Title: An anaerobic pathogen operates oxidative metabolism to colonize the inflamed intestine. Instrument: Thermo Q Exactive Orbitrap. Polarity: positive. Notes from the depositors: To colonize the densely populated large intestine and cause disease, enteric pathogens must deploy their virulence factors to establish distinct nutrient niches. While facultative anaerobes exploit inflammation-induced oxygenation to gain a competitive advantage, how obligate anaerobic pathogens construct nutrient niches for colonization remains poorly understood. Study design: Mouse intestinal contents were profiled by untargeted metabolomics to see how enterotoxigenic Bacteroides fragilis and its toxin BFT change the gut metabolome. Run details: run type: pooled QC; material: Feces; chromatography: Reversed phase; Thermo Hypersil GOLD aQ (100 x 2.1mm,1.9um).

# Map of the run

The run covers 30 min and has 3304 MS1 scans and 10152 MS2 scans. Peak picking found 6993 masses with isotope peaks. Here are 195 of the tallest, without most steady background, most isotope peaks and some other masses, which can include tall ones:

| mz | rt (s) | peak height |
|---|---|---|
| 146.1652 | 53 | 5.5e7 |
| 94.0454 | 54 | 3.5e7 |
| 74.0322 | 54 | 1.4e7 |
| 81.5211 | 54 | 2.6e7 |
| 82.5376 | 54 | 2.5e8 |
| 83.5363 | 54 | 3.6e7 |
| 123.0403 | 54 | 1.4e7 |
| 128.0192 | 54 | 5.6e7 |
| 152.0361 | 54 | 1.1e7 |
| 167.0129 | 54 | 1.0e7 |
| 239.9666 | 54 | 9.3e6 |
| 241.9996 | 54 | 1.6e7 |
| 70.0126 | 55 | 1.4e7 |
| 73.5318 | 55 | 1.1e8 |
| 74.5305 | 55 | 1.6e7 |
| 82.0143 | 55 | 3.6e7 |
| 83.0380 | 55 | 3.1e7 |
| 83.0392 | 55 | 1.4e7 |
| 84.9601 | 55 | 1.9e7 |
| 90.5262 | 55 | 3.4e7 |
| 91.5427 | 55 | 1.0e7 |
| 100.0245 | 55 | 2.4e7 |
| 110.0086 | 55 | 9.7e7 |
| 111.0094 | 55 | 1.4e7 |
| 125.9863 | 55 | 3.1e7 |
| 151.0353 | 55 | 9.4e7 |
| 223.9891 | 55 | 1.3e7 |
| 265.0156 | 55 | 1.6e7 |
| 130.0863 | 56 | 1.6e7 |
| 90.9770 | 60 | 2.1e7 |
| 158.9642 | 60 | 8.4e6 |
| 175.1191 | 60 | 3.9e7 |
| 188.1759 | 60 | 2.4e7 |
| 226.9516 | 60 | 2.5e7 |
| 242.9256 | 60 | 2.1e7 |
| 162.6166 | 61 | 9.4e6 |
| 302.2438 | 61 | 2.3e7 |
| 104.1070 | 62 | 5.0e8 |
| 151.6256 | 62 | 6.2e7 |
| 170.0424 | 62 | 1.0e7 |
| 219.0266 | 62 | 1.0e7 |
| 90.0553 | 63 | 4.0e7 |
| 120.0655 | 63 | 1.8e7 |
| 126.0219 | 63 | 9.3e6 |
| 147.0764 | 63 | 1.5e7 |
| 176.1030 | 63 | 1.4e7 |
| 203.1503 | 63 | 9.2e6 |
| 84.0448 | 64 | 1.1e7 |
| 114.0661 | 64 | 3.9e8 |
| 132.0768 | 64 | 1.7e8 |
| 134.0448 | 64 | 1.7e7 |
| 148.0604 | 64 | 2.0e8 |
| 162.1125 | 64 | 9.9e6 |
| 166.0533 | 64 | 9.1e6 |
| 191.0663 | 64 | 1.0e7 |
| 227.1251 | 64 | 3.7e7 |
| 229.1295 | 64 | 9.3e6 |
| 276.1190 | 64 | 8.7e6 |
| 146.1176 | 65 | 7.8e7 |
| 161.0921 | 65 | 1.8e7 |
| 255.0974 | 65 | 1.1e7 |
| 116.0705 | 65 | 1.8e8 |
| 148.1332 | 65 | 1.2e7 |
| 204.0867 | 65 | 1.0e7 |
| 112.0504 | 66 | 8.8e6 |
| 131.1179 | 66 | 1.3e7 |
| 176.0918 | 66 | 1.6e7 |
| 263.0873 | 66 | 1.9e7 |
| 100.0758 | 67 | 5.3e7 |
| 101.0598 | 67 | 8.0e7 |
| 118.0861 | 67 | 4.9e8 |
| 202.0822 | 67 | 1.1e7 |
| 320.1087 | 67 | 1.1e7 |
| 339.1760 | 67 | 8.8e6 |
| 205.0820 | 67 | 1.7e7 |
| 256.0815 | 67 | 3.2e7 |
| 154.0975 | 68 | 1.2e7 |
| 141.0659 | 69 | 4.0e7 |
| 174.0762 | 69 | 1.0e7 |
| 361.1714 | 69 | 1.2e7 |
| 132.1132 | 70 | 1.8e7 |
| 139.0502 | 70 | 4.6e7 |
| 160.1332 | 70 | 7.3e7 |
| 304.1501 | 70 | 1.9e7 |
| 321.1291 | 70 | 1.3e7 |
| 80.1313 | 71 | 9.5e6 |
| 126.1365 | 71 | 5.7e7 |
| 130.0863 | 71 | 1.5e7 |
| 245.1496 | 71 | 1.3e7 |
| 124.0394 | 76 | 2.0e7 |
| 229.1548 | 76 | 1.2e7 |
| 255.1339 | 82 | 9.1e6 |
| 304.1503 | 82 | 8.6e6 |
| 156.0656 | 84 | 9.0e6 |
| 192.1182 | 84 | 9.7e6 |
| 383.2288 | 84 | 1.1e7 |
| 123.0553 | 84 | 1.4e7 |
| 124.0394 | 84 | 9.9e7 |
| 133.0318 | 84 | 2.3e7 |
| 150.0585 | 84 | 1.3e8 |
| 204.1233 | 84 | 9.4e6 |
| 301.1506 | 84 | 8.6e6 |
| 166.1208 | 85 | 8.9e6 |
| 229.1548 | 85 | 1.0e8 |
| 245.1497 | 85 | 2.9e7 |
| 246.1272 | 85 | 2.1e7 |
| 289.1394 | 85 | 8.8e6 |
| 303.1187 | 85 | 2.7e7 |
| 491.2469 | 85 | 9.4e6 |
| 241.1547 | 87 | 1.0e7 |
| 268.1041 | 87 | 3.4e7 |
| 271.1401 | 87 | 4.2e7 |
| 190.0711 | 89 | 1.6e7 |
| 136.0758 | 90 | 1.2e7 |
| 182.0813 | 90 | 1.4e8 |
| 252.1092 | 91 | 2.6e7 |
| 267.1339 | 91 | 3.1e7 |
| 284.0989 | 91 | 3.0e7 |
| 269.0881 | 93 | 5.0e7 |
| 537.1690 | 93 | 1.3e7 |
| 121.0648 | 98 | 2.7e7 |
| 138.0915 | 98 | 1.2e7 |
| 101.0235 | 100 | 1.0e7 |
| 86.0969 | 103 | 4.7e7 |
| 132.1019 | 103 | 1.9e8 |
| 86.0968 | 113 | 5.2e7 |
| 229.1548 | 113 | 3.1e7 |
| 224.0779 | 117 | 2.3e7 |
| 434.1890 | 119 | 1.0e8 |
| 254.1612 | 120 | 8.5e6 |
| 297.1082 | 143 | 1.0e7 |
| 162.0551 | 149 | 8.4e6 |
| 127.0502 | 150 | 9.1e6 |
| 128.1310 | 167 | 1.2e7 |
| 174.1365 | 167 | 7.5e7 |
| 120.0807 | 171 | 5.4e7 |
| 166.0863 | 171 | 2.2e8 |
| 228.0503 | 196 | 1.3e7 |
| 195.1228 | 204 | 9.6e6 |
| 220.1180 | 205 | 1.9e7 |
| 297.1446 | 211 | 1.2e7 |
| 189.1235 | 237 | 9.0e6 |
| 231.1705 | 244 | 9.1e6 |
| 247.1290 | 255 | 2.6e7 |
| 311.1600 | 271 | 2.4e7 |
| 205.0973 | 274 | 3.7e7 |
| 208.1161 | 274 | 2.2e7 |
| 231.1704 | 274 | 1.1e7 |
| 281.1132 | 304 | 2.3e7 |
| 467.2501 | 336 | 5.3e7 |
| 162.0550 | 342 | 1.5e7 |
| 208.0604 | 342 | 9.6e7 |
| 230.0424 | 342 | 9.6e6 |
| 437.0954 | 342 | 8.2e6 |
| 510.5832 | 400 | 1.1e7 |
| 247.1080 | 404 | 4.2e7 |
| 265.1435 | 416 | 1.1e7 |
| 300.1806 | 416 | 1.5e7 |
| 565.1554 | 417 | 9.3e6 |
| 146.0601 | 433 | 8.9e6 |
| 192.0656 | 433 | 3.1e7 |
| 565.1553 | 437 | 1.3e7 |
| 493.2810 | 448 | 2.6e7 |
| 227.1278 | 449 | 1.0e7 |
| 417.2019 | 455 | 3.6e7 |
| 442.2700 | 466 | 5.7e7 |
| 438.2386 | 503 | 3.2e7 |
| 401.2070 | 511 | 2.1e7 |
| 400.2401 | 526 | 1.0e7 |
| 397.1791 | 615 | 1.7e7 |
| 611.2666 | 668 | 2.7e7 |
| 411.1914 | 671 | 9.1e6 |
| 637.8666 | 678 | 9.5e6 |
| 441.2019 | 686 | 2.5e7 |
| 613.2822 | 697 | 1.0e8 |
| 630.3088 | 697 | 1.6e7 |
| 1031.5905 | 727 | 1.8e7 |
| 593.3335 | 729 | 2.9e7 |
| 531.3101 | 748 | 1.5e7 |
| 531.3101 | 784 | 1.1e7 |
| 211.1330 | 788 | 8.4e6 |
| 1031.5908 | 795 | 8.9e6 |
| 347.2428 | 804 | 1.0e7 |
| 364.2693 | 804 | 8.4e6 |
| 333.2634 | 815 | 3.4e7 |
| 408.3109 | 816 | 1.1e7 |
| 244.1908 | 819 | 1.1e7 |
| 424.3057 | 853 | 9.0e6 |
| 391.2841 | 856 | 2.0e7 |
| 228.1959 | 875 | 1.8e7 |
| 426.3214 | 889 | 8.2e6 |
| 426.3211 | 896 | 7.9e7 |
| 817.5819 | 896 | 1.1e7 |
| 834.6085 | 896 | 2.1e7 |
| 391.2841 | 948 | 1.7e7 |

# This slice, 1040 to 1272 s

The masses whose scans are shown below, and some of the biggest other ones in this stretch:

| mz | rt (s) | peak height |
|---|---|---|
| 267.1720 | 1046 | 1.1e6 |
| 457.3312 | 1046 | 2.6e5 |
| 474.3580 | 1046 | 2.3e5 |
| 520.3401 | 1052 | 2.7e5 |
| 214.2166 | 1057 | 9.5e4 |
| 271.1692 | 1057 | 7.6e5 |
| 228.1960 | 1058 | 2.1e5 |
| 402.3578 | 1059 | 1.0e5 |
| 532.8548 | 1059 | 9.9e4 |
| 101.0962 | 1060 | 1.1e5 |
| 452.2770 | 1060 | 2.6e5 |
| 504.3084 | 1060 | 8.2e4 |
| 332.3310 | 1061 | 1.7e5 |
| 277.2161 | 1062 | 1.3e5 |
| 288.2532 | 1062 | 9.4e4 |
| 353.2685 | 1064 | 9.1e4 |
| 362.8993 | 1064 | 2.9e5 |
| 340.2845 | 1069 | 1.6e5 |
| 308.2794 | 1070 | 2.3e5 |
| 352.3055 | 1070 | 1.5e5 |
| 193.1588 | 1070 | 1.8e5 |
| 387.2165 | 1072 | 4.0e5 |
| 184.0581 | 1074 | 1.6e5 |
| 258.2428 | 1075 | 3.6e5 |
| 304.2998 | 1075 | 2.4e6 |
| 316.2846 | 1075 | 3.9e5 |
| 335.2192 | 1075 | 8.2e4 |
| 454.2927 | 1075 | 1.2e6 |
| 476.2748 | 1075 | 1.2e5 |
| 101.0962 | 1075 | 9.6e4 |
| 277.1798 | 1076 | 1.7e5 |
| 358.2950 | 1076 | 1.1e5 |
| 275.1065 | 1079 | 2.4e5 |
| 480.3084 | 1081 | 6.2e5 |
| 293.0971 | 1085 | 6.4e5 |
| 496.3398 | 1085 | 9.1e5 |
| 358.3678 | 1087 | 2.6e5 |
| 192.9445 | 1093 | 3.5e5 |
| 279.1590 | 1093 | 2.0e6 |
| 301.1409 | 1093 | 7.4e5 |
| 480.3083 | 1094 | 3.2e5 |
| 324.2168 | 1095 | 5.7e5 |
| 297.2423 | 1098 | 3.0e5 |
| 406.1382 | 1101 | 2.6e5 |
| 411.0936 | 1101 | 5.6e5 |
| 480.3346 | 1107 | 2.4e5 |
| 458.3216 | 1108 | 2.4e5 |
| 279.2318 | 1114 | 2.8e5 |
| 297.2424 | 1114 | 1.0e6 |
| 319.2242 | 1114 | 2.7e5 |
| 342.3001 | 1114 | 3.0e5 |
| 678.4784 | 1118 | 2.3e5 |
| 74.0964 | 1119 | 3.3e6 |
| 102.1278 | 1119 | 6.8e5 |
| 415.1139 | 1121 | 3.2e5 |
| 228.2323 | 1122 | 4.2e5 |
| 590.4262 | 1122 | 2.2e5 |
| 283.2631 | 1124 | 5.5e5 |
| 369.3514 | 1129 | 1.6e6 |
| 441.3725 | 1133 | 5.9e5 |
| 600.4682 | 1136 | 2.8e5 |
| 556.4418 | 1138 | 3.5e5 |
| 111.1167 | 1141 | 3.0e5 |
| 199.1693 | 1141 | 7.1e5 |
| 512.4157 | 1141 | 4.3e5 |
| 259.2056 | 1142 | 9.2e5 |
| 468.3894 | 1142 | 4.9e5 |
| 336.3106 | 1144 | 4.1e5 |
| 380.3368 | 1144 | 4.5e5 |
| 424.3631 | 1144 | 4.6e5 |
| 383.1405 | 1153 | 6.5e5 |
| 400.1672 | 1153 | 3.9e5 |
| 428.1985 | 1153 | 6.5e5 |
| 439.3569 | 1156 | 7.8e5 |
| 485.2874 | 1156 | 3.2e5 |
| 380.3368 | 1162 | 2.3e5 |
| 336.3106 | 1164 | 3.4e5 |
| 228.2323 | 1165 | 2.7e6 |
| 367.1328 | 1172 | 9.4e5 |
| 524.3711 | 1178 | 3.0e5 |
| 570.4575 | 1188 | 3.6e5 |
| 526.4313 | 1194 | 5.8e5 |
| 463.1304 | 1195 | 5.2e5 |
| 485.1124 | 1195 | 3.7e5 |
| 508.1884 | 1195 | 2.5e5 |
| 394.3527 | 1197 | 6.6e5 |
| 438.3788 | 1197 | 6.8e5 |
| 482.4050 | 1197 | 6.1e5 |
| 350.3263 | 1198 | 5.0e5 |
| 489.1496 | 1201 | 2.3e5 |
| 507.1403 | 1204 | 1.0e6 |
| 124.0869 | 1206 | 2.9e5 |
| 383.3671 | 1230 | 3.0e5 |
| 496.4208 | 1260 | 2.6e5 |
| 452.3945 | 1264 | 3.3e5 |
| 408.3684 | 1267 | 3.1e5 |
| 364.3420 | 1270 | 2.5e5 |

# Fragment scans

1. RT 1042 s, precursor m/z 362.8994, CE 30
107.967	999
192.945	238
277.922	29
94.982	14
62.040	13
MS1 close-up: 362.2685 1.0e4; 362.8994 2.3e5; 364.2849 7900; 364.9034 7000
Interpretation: Reads as salt cluster ion (N4O12Na5+).

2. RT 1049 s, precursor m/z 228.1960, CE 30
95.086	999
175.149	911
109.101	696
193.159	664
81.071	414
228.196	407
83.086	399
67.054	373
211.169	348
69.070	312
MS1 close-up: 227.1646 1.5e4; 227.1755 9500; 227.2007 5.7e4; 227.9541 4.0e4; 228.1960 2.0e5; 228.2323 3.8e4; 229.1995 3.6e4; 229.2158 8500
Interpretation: Ion formula C13H26NO2+; adduct and structure open. Likely class: Fatty Acyls.
Assigned peaks: 228.196: precursor | 211.169: C13H23O2+ (loss of NH3) | 193.159: C13H21O+ (loss of H2O + NH3) | 175.149: C13H19+ (loss of 2 H2O + NH3) | 109.101: C8H13+ | 95.086: C7H11+ | 83.086: C6H11+ | 81.071: C6H9+ | 69.070: C5H9+ | 67.054: C5H7+

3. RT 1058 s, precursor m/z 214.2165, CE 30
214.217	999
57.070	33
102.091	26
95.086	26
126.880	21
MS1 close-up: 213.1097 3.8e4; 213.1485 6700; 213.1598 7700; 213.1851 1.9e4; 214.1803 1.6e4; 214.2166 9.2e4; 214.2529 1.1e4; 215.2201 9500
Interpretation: Ion formula C13H28NO+; adduct and structure open.
Assigned peaks: 214.217: precursor | 102.091: C5H12NO+ | 95.086: C7H11+ | 57.070: C4H9+
Chance of each structure for C13H27NO [M+H]+: 2,6-dimethyl-8-nitrosoundecane, CCCC(CC(C)CCCC(C)C)N=O (0.26) | Tridecanamide, CCCCCCCCCCCCC(N)=O (0.05) | not listed (0.69)

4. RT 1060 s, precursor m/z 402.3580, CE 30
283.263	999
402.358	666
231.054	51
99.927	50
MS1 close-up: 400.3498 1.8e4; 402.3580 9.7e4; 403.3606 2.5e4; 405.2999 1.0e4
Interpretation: Ion formula C23H48NO4+; adduct and structure open.
Assigned peaks: 402.358: precursor | 283.263: C18H35O2+

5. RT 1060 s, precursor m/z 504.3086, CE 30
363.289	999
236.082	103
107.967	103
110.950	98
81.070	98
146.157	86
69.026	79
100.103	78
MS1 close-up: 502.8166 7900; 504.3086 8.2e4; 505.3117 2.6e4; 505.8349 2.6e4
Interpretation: LPE 20:3, C25H46NO7P, [M+H]+; lysophosphatidylethanolamine by its class-specific fragments.
Assigned peaks: 363.289: C23H39O3+ | 81.070: C6H9+

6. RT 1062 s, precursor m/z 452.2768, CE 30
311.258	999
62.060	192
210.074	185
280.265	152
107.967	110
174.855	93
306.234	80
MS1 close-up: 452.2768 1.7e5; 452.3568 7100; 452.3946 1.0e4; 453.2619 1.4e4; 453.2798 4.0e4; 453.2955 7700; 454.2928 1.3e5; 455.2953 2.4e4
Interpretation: Level 3: LPE 16:1 | C21H42NO7P | [M+H]+.
Assigned peaks: 311.258: C19H35O3+ | 62.060: C2H8NO+

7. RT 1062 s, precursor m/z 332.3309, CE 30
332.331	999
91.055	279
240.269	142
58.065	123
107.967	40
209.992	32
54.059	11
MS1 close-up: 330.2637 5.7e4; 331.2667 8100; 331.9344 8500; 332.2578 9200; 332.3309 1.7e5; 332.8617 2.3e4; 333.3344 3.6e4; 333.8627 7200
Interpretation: Benzyl-dimethyl-tetradecylammonium, CCCCCCCCCCCCCC[N+](C)(C)Cc1ccccc1 or a close isomer (C23H42N, [M]+). Likely class: Benzene and substituted derivatives.
Assigned peaks: 332.331: precursor | 240.269: C16H34N+ (loss of C7H8) | 91.055: C7H7+ | 58.065: C3H8N+

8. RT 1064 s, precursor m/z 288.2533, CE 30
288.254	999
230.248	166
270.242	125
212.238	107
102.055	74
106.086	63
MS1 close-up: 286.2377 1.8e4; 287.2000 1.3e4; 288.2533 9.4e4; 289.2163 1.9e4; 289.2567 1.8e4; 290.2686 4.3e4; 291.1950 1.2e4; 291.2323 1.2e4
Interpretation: Ion formula C16H34NO3+; adduct and structure open.
Assigned peaks: 288.254: precursor | 270.242: C16H32NO2+ (loss of H2O) | 230.248: C14H32NO+ (loss of C2H2O2) | 212.238: C14H30N+ (loss of C2H4O3) | 106.086: C4H12NO2+ | 102.055: C4H8NO2+

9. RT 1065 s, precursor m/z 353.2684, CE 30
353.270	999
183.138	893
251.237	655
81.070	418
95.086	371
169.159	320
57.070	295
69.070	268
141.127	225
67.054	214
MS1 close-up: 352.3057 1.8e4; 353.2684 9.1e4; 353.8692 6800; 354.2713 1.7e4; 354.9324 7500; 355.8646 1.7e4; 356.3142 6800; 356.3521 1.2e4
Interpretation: Tentative composition C21H37O4+.
Assigned peaks: 353.270: precursor | 251.237: C17H31O+ | 183.138: C11H19O2+ | 169.159: C11H21O+ | 141.127: C9H17O+ | 95.086: C7H11+ | 81.070: C6H9+ | 69.070: C5H9+ | 67.054: C5H7+ | 57.070: C4H9+

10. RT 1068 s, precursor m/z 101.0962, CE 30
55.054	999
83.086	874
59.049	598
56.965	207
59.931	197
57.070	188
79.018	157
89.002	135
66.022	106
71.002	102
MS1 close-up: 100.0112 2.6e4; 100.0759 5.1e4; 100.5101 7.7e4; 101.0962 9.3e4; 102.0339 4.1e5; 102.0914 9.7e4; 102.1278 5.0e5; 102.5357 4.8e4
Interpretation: Likely formula C6H12O ([M+H]+, ion C6H13O+). The spectrum may be mixed.
Assigned peaks: 83.086: C6H11+ (loss of H2O) | 59.049: C3H7O+ (loss of C3H6) | 57.070: C4H9+ (loss of C2H4O) | 55.054: C4H7+ (loss of C2H6O)
Chance of each structure for C6H12O [M+H]+: Methyl isobutyl ketone, CC(=O)CC(C)C (0.34) | 3-Hexen-1-ol, CCC=CCCO (0.03) | Ethyl isopropyl ketone, CCC(=O)C(C)C (0.03) | not listed (0.60)

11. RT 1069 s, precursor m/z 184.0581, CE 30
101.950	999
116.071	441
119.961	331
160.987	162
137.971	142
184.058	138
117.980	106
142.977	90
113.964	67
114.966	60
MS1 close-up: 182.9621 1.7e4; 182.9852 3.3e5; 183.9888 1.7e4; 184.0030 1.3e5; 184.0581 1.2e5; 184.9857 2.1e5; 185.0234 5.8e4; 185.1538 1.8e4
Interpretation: Likely inorganic or metal-containing ion. The spectrum may be mixed.

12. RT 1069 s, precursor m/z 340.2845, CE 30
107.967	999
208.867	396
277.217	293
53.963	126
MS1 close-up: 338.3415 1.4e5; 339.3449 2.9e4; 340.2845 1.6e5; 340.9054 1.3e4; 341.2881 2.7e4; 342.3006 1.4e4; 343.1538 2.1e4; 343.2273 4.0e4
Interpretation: Tentative composition C20H38NO3+. Some main peaks are unassigned, so the spectrum may be mixed.

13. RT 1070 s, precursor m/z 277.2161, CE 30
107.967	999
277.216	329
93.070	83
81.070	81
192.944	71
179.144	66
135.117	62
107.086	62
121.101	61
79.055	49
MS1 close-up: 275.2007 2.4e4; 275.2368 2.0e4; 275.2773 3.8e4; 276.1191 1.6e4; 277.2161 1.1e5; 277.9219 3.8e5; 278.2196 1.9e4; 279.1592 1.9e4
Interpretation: Ion formula C18H29O2+; adduct and structure open. Some main peaks are unassigned, so the spectrum may be mixed.

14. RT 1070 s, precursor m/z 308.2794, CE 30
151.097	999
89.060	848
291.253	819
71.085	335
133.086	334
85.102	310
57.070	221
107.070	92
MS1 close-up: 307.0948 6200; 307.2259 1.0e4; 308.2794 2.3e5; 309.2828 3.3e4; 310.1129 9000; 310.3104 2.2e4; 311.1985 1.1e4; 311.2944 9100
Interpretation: Likely formula C16H34O4 ([M+NH4]+, ion C16H38NO4+). Likely class: Organooxygen compounds.
Assigned peaks: 291.253: C16H35O4+ (loss of NH3) | 151.097: C6H15O4+ | 107.070: C4H11O3+ | 85.102: C6H13+ | 71.085: C5H11+ | 57.070: C4H9+
Chance of each structure for C16H34O4 [M+NH4]+: 2-[2-(2-decoxyethoxy)ethoxy]ethanol, CCCCCCCCCCOCCOCCOCCO (0.49) | 2-[2-[2-(8-methylnonoxy)ethoxy]ethoxy]ethanol, CC(C)CCCCCCCOCCOCCOCCO (0.14) | 2-[2-[2-(3-methylnonoxy)ethoxy]ethoxy]ethanol, CCCCCCC(C)CCOCCOCCOCCO (0.06) | 2-[2-[2-(7-methylnonoxy)ethoxy]ethoxy]ethanol, CCC(C)CCCCCCOCCOCCOCCO (0.04) | not listed (0.27)

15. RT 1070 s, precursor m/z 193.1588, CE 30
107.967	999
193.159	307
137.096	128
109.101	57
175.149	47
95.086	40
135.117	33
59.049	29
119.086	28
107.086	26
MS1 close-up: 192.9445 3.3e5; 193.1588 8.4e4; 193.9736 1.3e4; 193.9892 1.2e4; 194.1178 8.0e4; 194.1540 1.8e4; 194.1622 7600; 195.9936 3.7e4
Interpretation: Ion formula C13H21O+; adduct and structure open. Some main peaks are unassigned, so the spectrum may be mixed. The spectrum may be mixed.

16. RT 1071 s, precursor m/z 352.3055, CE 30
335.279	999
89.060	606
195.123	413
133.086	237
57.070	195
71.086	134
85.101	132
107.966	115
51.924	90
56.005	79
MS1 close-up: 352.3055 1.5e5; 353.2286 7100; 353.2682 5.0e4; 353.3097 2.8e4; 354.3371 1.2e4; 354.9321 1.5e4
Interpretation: Likely formula C18H38O5 ([M+NH4]+, ion C18H42NO5+). Likely class: Organooxygen compounds.
Assigned peaks: 335.279: C18H39O5+ (loss of NH3) | 195.123: C8H19O5+ | 85.101: C6H13+ | 71.086: C5H11+ | 57.070: C4H9+
Chance of each structure for C18H38O5 [M+NH4]+: 2-[2-[2-(2-decoxyethoxy)ethoxy]ethoxy]ethanol, CCCCCCCCCCOCCOCCOCCOCCO (0.37) | 2-[2-[2-[2-(8-methylnonoxy)ethoxy]ethoxy]ethoxy]ethanol, CC(C)CCCCCCCOCCOCCOCCOCCO (0.05) | not listed (0.58)

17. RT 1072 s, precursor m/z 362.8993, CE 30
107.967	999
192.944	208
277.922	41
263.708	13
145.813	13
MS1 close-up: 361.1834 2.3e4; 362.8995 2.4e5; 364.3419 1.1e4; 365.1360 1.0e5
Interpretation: Reads as salt cluster ion (N4O12Na5+).

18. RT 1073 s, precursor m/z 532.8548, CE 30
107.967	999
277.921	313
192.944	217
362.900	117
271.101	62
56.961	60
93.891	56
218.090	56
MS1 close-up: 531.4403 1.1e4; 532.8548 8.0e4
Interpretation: Likely inorganic or metal-containing ion.

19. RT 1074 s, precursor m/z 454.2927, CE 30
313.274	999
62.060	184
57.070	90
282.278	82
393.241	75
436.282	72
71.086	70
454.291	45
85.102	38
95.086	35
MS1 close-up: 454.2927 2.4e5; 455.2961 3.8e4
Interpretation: Level 3: LPE 16:0 | C21H44NO7P | [M+H]+.
Assigned peaks: 454.291: precursor | 436.282: C21H43NO6P+ (loss of H2O) | 393.241: C19H38O6P+ (loss of C2H7NO) | 313.274: C19H37O3+ | 71.086: C5H11+ | 62.060: C2H8NO+ | 57.070: C4H9+

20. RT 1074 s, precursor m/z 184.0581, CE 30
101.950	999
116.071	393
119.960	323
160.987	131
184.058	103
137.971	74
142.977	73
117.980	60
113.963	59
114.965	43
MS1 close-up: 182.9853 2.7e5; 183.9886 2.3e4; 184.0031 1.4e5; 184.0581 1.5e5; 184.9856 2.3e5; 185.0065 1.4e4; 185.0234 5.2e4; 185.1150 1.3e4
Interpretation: Likely inorganic or metal-containing ion. The spectrum may be mixed.

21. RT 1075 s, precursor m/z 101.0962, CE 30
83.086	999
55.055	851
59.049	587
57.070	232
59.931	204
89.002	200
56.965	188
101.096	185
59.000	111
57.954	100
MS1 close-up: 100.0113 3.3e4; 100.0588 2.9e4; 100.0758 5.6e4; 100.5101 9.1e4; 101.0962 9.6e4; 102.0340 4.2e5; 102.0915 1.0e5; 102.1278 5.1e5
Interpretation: Likely formula C6H12O ([M+H]+, ion C6H13O+). The spectrum may be mixed.
Assigned peaks: 101.096: precursor | 83.086: C6H11+ (loss of H2O) | 59.049: C3H7O+ (loss of C3H6) | 57.070: C4H9+ (loss of C2H4O) | 55.055: C4H7+ (loss of C2H6O)
Chance of each structure for C6H12O [M+H]+: Methyl isobutyl ketone, CC(=O)CC(C)C (0.34) | 3-Hexen-1-ol, CCC=CCCO (0.03) | Ethyl isopropyl ketone, CCC(=O)C(C)C (0.03) | not listed (0.60)

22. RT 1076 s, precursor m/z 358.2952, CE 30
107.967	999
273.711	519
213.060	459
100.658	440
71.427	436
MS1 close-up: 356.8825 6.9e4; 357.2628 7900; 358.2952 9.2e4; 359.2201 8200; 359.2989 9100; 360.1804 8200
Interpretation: Tentative composition C20H40NO4+. Some main peaks are unassigned, so the spectrum may be mixed.

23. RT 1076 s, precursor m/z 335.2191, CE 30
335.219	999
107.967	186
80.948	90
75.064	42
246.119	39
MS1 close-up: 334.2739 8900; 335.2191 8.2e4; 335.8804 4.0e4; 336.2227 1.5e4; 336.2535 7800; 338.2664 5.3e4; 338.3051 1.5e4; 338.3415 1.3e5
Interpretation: Ion formula C18H32NaO4+; adduct and structure open. This ion alone may not settle the call.

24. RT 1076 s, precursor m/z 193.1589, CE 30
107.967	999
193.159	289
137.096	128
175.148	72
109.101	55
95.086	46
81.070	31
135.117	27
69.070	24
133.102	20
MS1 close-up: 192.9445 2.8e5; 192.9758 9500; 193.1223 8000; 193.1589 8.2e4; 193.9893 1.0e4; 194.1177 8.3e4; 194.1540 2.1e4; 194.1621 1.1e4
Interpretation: Likely formula C13H20O ([M+H]+, ion C13H21O+). Some main peaks are unassigned, so the spectrum may be mixed. The spectrum may be mixed.

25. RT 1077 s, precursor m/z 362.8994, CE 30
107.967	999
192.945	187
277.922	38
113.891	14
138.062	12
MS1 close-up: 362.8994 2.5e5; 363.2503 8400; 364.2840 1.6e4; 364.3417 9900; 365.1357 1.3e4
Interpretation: Reads as salt cluster ion (N4O12Na5+).

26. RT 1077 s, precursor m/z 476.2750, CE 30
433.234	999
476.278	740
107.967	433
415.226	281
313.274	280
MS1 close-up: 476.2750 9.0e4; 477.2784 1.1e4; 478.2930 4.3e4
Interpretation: Elutes with scan 19, and the two masses fit one molecule, C21H44NO7P, as [M+H]+ there and [M+Na]+ here. Likely the lipid LPE 16:0 (C21H44NO7P, [M+Na]+).
Assigned peaks: 476.278: precursor | 433.234: C19H39NaO7P+ (loss of C2H5N) | 313.274: C19H37O3+

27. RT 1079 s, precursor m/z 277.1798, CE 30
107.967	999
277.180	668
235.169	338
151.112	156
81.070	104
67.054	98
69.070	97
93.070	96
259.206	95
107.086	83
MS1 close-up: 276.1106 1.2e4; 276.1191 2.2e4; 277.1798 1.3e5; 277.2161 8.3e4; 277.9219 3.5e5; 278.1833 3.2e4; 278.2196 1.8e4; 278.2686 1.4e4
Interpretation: Tentative composition C17H25O3+. This spectrum alone may not be enough to confirm it.

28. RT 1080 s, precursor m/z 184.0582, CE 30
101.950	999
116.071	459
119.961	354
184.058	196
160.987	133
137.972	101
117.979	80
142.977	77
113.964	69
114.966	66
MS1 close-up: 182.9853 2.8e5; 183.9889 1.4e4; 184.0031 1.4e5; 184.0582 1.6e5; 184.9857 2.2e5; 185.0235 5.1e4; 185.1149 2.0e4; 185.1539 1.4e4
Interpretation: Likely inorganic or metal-containing ion.

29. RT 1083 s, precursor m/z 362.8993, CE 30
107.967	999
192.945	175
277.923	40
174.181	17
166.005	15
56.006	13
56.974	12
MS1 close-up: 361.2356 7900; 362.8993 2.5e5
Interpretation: Reads as salt cluster ion (N4O12Na5+).

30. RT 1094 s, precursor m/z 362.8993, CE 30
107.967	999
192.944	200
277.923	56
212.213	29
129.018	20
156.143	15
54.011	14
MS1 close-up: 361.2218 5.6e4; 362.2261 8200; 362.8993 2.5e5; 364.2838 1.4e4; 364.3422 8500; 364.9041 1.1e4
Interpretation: Reads as salt cluster ion (N4O12Na5+).

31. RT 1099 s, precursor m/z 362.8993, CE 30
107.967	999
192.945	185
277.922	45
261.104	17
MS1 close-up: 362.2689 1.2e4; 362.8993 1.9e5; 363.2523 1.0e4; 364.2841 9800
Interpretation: Reads as salt cluster ion (N4O12Na5+).

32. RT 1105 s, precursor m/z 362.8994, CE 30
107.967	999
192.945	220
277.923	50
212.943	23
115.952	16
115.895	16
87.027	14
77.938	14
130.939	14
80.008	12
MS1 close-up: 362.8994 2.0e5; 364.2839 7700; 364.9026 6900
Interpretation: Reads as salt cluster ion (N4O12Na5+).

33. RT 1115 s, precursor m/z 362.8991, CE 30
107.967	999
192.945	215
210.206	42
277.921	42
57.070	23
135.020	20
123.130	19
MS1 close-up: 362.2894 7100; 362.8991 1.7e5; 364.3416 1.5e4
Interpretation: Reads as salt cluster ion (N4O12Na5+).

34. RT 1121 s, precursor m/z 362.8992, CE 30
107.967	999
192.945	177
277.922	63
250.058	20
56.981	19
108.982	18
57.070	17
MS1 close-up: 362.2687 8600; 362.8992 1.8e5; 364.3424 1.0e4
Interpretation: Reads as salt cluster ion (N4O12Na5+).

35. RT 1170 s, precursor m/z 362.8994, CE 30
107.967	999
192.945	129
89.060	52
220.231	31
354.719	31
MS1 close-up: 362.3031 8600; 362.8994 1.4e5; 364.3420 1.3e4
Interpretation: Reads as salt cluster ion (N4O12Na5+).

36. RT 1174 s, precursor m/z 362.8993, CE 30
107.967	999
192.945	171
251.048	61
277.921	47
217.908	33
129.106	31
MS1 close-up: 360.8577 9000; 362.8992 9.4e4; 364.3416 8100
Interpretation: Reads as salt cluster ion (N4O12Na5+).

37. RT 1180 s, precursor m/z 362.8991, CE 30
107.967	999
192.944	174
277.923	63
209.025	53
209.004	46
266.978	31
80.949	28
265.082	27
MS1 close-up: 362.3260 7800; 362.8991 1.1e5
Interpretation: Reads as salt cluster ion (N4O12Na5+).

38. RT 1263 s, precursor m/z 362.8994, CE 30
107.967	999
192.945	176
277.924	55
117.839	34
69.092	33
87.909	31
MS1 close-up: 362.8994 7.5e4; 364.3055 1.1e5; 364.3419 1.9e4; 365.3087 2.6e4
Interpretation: Reads as salt cluster ion (N4O12Na5+).

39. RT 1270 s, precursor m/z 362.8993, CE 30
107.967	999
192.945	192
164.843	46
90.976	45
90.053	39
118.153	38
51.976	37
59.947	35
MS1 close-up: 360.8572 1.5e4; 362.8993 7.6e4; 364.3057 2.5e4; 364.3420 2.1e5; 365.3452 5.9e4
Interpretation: Reads as salt cluster ion (N4O12Na5+).

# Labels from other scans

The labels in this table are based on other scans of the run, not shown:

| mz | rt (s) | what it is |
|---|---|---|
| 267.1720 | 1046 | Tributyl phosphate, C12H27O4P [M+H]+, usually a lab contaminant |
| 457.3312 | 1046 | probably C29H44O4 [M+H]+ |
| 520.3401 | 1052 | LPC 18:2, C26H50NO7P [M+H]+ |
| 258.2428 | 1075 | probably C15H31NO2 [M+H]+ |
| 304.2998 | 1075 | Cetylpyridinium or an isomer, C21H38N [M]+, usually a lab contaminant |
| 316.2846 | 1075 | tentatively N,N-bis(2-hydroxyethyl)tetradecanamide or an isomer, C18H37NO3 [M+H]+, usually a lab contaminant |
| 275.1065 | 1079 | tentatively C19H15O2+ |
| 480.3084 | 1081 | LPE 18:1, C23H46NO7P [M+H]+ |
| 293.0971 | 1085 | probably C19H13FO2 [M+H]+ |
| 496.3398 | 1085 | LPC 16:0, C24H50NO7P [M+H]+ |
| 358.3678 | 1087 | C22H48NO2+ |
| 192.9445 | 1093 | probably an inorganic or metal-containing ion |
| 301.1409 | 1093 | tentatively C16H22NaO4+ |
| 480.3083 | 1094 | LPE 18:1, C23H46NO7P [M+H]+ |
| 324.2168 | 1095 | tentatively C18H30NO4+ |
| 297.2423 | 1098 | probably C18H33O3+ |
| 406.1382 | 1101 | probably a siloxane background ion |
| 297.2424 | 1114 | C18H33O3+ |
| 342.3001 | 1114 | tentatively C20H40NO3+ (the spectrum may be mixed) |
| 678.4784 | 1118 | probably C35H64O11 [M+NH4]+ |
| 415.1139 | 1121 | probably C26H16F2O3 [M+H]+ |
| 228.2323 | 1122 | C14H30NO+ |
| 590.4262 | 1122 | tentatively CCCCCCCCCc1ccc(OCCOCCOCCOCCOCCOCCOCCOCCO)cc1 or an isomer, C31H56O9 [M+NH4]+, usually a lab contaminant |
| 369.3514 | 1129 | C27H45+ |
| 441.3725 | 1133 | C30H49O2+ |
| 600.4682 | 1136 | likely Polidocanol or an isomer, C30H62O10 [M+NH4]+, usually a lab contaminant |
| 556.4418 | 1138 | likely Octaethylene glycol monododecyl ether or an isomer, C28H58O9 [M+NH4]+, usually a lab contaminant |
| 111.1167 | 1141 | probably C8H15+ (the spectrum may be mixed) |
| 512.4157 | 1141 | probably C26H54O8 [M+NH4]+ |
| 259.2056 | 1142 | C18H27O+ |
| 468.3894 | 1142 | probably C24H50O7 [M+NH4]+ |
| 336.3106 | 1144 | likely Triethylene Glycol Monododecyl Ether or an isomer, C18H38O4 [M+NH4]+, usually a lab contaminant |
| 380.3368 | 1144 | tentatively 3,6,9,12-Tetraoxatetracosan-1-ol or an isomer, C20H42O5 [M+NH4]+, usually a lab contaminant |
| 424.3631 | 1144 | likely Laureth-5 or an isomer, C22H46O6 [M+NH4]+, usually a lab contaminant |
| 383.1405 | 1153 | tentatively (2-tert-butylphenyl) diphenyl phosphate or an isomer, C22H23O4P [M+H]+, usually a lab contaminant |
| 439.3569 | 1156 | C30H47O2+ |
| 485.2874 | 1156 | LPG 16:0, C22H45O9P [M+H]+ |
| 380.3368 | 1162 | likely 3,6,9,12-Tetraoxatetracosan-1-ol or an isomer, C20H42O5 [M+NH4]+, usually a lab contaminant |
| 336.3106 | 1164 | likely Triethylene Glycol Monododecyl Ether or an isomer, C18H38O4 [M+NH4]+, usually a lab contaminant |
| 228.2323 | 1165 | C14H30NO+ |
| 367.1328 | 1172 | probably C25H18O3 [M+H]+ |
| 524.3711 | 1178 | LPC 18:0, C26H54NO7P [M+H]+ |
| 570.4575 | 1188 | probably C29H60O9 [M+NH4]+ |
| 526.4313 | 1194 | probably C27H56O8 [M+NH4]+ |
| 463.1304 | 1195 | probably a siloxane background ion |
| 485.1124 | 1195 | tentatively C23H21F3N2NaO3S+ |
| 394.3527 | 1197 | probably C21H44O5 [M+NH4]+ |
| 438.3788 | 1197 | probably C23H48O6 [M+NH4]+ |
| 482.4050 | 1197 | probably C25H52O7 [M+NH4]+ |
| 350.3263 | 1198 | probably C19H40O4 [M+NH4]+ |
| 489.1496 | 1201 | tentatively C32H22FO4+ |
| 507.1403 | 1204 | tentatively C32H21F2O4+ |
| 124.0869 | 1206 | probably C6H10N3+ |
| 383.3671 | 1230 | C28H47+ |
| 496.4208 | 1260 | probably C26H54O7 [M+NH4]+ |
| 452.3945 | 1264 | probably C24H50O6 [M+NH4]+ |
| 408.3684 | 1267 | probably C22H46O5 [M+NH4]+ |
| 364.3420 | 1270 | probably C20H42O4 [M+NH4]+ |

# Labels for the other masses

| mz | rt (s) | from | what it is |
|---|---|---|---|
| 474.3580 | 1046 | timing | probably [M+NH4]+ of the molecule that gives 457.3312 (C29H44O4) |
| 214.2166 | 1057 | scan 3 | C13H28NO+ |
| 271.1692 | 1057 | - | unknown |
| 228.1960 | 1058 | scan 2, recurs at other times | C13H26NO2+ (perhaps background, or a peak's tail) |
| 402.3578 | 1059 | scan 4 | C23H48NO4+ |
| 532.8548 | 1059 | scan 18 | probably an inorganic or metal-containing ion |
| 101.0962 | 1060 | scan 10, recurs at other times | probably C6H12O [M+H]+ (the spectrum may be mixed) (perhaps background, or a peak's tail) |
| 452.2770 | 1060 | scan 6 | LPE 16:1, C21H42NO7P [M+H]+ |
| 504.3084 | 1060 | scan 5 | LPE 20:3, C25H46NO7P [M+H]+ |
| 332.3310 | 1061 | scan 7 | Benzyl-dimethyl-tetradecylammonium or an isomer, C23H42N [M]+, usually a lab contaminant |
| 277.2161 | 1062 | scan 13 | probably C18H29O2+ (the spectrum may be mixed) |
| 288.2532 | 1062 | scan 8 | C16H34NO3+ |
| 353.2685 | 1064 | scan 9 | tentatively C21H37O4+ |
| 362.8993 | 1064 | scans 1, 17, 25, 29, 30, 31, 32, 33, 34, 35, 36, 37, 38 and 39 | probably a salt cluster ion |
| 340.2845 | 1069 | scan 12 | tentatively C20H38NO3+ (the spectrum may be mixed) |
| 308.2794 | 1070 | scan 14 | probably C16H34O4 [M+NH4]+ |
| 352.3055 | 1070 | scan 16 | probably C18H38O5 [M+NH4]+ |
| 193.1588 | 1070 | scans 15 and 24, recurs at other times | probably C13H20O [M+H]+ (the spectrum may be mixed) (perhaps background, or a peak's tail) |
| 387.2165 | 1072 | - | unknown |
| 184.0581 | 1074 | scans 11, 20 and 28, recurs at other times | probably an inorganic or metal-containing ion (perhaps background, or a peak's tail) |
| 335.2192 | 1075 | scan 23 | probably C18H32NaO4+ |
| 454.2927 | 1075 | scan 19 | LPE 16:0, C21H44NO7P [M+H]+ |
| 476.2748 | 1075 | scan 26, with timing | probably [M+Na]+ of the molecule that gives 454.2927 (LPE 16:0) |
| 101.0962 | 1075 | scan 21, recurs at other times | probably C6H12O [M+H]+ (the spectrum may be mixed) (perhaps background, or a peak's tail) |
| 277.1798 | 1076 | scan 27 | tentatively C17H25O3+ |
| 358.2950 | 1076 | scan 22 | tentatively C20H40NO4+ (the spectrum may be mixed) |
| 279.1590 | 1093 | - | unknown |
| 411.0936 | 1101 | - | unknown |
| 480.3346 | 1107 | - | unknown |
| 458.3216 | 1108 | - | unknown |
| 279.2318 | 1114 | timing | probably [M+H-H2O]+ of the molecule that gives 297.2424 (C18H32O3) |
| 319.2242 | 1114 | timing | probably [M+Na]+ of the molecule that gives 297.2424 (C18H32O3) |
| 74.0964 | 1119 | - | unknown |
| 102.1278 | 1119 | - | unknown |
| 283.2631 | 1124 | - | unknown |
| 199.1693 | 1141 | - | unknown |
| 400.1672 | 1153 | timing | probably [M+NH4]+ of the molecule that gives 383.1405 (tentatively (2-tert-butylphenyl) diphenyl phosphate or an isomer), usually a lab contaminant |
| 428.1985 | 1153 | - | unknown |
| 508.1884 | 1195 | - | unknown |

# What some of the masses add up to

- At 1046 s, 2 masses probably come from one molecule, C29H44O4: 457.3312 [M+H]+ and 474.3580 [M+NH4]+.
- At 1075 s, 2 masses probably come from one molecule, LPE 16:0 (C21H44NO7P): 454.2927 [M+H]+ and 476.2748 [M+Na]+.
- At 1114 s, 3 masses probably come from one molecule, C18H32O3: 297.2424 [M+H]+, 319.2242 [M+Na]+ and 279.2318 [M+H-H2O]+.
- At 1153 s, 2 masses probably come from one molecule, tentatively (2-tert-butylphenyl) diphenyl phosphate or an isomer (C22H23O4P), usually a lab contaminant: 383.1405 [M+H]+ and 400.1672 [M+NH4]+.